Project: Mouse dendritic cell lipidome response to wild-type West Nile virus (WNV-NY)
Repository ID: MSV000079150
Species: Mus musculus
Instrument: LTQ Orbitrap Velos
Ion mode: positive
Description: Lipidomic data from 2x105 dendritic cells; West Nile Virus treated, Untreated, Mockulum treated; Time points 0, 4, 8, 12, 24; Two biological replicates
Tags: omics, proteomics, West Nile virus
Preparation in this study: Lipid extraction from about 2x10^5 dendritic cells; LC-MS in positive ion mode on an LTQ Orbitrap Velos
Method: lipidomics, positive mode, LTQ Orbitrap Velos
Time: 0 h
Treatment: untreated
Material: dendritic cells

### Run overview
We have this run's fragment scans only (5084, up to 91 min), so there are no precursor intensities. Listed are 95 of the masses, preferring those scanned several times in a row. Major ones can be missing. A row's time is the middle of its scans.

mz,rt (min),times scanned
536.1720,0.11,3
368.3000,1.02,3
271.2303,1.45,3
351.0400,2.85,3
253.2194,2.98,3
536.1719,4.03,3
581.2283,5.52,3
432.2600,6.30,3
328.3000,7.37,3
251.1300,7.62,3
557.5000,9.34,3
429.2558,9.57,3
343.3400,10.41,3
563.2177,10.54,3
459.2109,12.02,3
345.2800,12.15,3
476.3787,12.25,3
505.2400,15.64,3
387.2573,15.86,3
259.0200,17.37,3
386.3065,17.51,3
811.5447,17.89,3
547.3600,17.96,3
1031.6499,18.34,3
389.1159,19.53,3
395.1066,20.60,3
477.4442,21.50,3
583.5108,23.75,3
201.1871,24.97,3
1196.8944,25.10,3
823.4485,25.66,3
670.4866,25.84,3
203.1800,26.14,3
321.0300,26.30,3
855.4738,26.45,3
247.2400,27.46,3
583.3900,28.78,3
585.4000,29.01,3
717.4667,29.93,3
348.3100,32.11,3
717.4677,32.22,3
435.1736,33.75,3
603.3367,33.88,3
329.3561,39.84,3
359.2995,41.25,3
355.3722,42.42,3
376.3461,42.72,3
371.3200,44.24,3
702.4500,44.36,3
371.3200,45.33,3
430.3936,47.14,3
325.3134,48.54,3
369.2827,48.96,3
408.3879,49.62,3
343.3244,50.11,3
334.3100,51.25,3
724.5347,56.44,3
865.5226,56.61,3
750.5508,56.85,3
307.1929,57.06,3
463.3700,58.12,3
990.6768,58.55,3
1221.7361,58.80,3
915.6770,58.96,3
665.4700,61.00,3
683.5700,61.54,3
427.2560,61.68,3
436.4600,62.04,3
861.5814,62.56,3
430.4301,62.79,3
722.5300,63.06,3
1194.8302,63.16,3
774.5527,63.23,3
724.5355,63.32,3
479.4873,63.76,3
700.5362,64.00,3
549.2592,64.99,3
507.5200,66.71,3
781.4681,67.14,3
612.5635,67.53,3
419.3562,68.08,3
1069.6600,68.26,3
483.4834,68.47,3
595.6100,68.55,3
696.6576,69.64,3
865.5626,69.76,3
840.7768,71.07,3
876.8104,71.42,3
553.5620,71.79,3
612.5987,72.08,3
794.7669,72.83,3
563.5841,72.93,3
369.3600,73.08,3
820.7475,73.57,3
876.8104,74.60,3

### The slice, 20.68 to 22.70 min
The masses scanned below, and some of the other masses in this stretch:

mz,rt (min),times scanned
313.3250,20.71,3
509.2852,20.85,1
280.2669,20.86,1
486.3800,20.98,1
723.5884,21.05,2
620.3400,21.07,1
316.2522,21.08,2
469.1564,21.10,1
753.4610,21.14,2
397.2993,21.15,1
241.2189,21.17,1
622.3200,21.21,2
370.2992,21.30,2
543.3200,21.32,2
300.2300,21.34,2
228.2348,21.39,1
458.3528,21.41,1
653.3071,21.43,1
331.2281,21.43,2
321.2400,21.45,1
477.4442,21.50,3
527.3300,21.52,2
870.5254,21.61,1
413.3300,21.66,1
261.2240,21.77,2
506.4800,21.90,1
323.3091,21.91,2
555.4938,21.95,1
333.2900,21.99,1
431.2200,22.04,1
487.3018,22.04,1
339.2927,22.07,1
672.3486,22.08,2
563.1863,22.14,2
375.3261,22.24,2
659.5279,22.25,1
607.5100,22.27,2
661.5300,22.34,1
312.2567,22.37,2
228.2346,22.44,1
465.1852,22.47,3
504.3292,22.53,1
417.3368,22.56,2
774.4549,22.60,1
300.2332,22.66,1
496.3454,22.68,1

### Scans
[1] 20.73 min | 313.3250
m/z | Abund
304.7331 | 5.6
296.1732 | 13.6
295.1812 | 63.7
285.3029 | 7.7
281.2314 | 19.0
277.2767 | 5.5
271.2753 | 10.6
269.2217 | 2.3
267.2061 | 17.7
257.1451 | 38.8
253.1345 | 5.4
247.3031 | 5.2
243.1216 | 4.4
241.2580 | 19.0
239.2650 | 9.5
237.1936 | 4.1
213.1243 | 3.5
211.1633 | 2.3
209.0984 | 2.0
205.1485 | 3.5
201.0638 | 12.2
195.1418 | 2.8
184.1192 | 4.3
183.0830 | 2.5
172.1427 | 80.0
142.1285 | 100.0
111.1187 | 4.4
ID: The ion is C19H41N2O+. A better scan would help confirm this. Much of the strong signal is not assigned to this ion.

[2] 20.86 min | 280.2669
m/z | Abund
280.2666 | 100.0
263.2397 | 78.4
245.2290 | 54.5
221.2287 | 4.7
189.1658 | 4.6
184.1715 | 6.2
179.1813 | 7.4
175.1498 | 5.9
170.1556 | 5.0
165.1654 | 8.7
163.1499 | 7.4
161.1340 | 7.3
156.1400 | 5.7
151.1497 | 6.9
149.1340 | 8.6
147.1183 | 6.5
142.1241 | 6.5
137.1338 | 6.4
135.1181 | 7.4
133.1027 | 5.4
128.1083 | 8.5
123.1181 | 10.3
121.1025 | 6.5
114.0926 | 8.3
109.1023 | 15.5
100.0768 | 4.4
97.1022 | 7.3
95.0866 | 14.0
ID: Neutral losses: NH3 to 263.2397, H2O + NH3 to 245.2290. A weak lead: FA 18:2 amide, C18H33NO, [M+H]+.

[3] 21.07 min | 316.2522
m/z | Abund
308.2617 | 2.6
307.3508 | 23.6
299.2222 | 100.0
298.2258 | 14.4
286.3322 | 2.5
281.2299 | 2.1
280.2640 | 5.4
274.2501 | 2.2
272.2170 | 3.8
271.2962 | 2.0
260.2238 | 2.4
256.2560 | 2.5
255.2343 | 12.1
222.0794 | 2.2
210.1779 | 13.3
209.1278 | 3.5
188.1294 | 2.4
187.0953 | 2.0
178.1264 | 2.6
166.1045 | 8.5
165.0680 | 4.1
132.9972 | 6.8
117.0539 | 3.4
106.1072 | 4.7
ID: Formula candidates: C17H34NO4+ 0.54. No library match.

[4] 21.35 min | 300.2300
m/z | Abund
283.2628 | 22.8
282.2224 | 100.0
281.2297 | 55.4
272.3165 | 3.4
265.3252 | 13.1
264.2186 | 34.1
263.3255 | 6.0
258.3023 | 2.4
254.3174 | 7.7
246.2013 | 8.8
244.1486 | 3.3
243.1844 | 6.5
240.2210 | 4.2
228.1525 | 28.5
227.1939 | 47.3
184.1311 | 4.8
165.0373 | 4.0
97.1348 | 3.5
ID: Neutral losses: H2O to 282.2224. Best ion formula, uncertain: C18H31NNaO+. This ion alone may not settle the call. Much of the strong signal is not assigned to this ion.

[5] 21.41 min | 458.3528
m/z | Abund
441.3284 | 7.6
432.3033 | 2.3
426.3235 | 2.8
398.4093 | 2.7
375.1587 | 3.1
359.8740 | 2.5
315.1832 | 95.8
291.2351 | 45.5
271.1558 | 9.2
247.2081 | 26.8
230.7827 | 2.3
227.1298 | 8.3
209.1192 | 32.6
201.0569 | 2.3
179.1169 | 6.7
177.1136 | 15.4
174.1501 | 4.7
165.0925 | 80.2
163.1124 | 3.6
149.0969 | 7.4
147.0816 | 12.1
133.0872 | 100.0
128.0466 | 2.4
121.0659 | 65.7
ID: [M+NH4]+ of C25H44O6; a weak lead is CCCCCCC(C)(C)c1ccc(OCCOCCOCCOCCOCCO)cc1 or something close to it. Class: Benzene and substituted derivatives.
Candidates for C25H44O6 [M+NH4]+, with the chance of each:
CCCCCCC(C)(C)c1ccc(OCCOCCOCCOCCOCCO)cc1: 39%
CCCCCCCCCc1ccc(OCCOCCOCCOCCOCCO)cc1: 11%
CCCCCC(C)(CC)c1ccc(OCCOCCOCCOCCOCCO)cc1: 4%
CCC(C)CCC(CC)c1ccc(OCCOCCOCCOCCOCCO)cc1: 4%
other: 42%

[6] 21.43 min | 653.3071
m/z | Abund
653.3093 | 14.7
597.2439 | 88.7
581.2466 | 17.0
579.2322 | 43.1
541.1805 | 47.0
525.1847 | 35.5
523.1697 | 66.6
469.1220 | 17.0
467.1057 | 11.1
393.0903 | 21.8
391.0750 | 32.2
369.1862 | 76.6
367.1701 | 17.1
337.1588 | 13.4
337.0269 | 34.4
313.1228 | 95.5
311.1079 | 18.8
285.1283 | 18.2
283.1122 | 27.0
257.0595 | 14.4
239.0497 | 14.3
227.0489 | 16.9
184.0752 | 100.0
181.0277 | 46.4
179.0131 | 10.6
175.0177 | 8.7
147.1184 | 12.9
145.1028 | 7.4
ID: Neutral losses: C4H8 to 597.2439. Formula candidates: C30H45N4O12+ 0.14. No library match.

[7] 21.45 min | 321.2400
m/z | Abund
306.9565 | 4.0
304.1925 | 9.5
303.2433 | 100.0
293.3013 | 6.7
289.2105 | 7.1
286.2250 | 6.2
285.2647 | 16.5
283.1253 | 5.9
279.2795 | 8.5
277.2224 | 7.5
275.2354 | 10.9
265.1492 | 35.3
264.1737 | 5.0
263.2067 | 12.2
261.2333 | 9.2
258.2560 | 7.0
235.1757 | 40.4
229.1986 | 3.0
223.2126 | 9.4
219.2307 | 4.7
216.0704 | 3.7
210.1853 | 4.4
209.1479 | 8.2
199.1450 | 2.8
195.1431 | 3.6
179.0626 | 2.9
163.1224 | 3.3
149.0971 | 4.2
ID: Neutral losses: HCl to 285.2647, CH2O2 to 275.2354. Formula: undetermined. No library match.

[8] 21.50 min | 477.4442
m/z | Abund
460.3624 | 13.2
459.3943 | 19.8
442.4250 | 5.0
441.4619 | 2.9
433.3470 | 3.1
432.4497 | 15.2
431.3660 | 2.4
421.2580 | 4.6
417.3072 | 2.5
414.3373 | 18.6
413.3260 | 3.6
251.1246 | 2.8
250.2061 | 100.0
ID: Best ion formula, uncertain: C28H58N2NaO2+. This ion alone may not settle the call.

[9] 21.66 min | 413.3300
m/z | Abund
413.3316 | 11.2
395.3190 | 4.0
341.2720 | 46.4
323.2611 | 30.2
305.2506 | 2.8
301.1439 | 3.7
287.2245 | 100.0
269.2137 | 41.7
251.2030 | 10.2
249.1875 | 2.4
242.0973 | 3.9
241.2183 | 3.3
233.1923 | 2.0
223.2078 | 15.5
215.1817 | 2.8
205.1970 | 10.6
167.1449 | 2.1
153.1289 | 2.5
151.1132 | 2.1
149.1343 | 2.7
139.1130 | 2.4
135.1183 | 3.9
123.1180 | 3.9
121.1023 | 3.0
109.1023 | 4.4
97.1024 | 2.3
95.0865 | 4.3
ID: Best ion formula, uncertain: C24H45O5+.

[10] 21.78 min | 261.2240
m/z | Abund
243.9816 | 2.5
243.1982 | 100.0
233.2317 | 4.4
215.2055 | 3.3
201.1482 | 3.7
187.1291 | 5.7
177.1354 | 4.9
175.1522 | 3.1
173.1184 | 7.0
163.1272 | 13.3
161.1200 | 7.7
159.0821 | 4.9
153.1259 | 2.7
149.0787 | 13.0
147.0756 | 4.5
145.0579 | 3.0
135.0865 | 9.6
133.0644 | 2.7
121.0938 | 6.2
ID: The ion is C18H29O+. A better scan would help confirm this. Much of the strong signal is not assigned to this ion.

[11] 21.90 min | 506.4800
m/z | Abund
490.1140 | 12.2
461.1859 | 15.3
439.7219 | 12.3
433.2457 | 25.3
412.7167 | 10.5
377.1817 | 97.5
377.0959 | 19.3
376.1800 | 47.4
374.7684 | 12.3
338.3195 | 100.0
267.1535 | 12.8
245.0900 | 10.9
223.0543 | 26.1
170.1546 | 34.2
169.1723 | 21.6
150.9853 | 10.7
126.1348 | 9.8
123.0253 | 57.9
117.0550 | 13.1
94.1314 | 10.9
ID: Low-mass fragments fit 169.1723 C10H21N2+, 117.0550 C5H9O3+. Formula: undetermined. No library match.

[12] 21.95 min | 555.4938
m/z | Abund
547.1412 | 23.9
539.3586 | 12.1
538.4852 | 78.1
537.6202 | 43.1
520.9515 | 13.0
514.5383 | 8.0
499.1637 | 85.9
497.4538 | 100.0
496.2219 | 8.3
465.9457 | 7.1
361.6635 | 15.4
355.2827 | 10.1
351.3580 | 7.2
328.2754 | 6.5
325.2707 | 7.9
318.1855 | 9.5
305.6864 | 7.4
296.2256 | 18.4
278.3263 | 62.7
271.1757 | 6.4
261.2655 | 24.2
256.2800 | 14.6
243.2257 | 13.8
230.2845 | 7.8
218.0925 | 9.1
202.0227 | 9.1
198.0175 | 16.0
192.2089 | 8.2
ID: Best ion formula, uncertain: C36H63N2O2+. This ion alone may not settle the call. Much of the strong signal is not assigned to this ion.

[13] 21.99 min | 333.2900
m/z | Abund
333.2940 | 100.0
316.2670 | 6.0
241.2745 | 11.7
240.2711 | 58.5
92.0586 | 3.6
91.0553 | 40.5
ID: Best ion formula, uncertain: C21H37N2O+. A better scan would help confirm this.

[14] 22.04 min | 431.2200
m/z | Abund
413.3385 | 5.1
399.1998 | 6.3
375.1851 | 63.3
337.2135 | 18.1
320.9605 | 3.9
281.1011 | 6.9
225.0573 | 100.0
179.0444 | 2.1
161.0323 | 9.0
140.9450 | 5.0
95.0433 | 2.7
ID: Formula candidates: C23H31N2O6+ 0.28. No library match.

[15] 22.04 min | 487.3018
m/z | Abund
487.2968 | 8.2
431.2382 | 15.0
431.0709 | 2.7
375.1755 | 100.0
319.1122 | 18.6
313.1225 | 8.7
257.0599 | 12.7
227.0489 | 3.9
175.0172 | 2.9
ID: Neutral losses: C4H8 to 431.2382. Ion C29H44O4P+, likely [M+H]+ of C29H43O4P; structure open. Class: Organic phosphoric acids and derivatives.
Candidates for C29H43O4P [M+H]+, with the chance of each:
CC(C)(C)c1cc2c(c(C(C)(C)C)c1)OP(=O)(O)Oc1c(cc(C(C)(C)C)cc1C(C)(C)C)C2: 53%
CC(C)(C)c1ccc2c(C(C)(C)C)c1Cc1c(C(C)(C)C)ccc(c1C(C)(C)C)OP(=O)(O)O2: 4%
COP1(=O)Oc2c(cc(C(C)(C)C)cc2C(C)(C)C)-c2cc(C(C)(C)C)cc(C(C)(C)C)c2O1: 4%
CC(C)(C)c1cc2c(c(C(C)(C)C)c1)Cc1c(cc(C(C)(C)C)cc1C(C)(C)C)OP(=O)(O)O2: 4%
other: 35%

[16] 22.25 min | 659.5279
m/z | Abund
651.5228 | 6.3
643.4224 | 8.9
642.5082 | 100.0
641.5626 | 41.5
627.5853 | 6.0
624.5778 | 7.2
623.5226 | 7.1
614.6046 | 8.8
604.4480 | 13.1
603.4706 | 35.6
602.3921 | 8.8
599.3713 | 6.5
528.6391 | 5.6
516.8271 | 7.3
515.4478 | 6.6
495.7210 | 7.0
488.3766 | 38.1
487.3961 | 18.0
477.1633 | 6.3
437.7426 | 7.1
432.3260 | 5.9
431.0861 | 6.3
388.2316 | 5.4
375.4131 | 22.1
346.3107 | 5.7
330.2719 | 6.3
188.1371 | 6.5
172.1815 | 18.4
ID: Neutral losses: NH3 to 642.5082, C4H8 to 603.4706. Low-mass fragments fit 172.1815 C9H22N3+. Formula: undetermined. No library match.

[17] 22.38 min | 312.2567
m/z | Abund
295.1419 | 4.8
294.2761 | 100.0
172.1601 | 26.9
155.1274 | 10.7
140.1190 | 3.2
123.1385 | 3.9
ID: The ion is C18H34NO3+. A better scan would help confirm this. Much of the strong signal is not assigned to this ion.

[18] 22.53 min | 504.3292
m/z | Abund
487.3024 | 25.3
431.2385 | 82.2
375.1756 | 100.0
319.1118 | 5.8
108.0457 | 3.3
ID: Neutral losses: NH3 to 487.3024. Best ion formula, uncertain: C29H47NO4P+.
Candidates for C29H43O4P [M+NH4]+, with the chance of each:
CC(C)(C)c1cc2c(c(C(C)(C)C)c1)OP(=O)(O)Oc1c(cc(C(C)(C)C)cc1C(C)(C)C)C2: 47%
other: 53%

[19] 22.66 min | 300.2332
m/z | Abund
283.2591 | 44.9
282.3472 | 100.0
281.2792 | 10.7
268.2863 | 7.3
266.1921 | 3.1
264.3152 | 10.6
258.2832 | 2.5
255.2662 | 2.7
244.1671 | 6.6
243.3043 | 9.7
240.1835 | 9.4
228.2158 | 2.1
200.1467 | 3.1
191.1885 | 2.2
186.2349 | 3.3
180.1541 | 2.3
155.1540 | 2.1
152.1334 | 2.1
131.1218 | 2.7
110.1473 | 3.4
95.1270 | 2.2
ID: Best ion formula, uncertain: C18H31NNaO+. This ion alone may not settle the call. Much of the strong signal is not assigned to this ion.

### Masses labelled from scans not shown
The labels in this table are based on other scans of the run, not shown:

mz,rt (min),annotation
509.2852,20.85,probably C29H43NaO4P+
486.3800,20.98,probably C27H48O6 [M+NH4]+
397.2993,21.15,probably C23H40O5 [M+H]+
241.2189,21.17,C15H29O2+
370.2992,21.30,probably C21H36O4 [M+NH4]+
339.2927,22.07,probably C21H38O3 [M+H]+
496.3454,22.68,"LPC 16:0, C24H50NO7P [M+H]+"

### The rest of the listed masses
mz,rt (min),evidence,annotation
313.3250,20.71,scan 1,probably C19H41N2O+ (the spectrum may be mixed)
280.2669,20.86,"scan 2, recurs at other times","tentatively FA 18:2 amide, C18H33NO [M+H]+ (perhaps background, or a peak's tail)"
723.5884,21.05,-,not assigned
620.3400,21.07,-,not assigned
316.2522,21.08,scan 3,not assigned
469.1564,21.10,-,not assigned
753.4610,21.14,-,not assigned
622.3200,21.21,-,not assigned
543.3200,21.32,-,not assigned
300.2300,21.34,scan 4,tentatively C18H31NNaO+ (the spectrum may be mixed)
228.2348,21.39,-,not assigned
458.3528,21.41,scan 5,"tentatively CCCCCCC(C)(C)c1ccc(OCCOCCOCCOCCOCCO)cc1 or an isomer, C25H44O6 [M+NH4]+, usually a lab contaminant"
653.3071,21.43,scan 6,not assigned
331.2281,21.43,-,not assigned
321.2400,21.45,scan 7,not assigned
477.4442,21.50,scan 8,tentatively C28H58N2NaO2+
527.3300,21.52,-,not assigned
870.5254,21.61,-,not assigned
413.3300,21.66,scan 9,tentatively C24H45O5+
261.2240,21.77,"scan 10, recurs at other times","probably C18H29O+ (the spectrum may be mixed) (perhaps background, or a peak's tail)"
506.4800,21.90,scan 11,not assigned
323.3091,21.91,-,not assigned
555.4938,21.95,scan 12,tentatively C36H63N2O2+ (the spectrum may be mixed)
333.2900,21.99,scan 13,tentatively C21H37N2O+
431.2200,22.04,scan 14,not assigned
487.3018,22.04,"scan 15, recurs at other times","probably C29H43O4P [M+H]+ (perhaps background, or a peak's tail)"
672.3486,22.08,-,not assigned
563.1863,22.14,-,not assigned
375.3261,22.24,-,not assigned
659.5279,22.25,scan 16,not assigned
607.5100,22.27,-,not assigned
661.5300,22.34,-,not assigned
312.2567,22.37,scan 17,probably C18H34NO3+ (the spectrum may be mixed)
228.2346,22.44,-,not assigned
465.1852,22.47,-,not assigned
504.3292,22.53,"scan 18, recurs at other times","tentatively C29H47NO4P+ (perhaps background, or a peak's tail)"
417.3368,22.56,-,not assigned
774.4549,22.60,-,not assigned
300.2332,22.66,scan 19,tentatively C18H31NNaO+ (the spectrum may be mixed)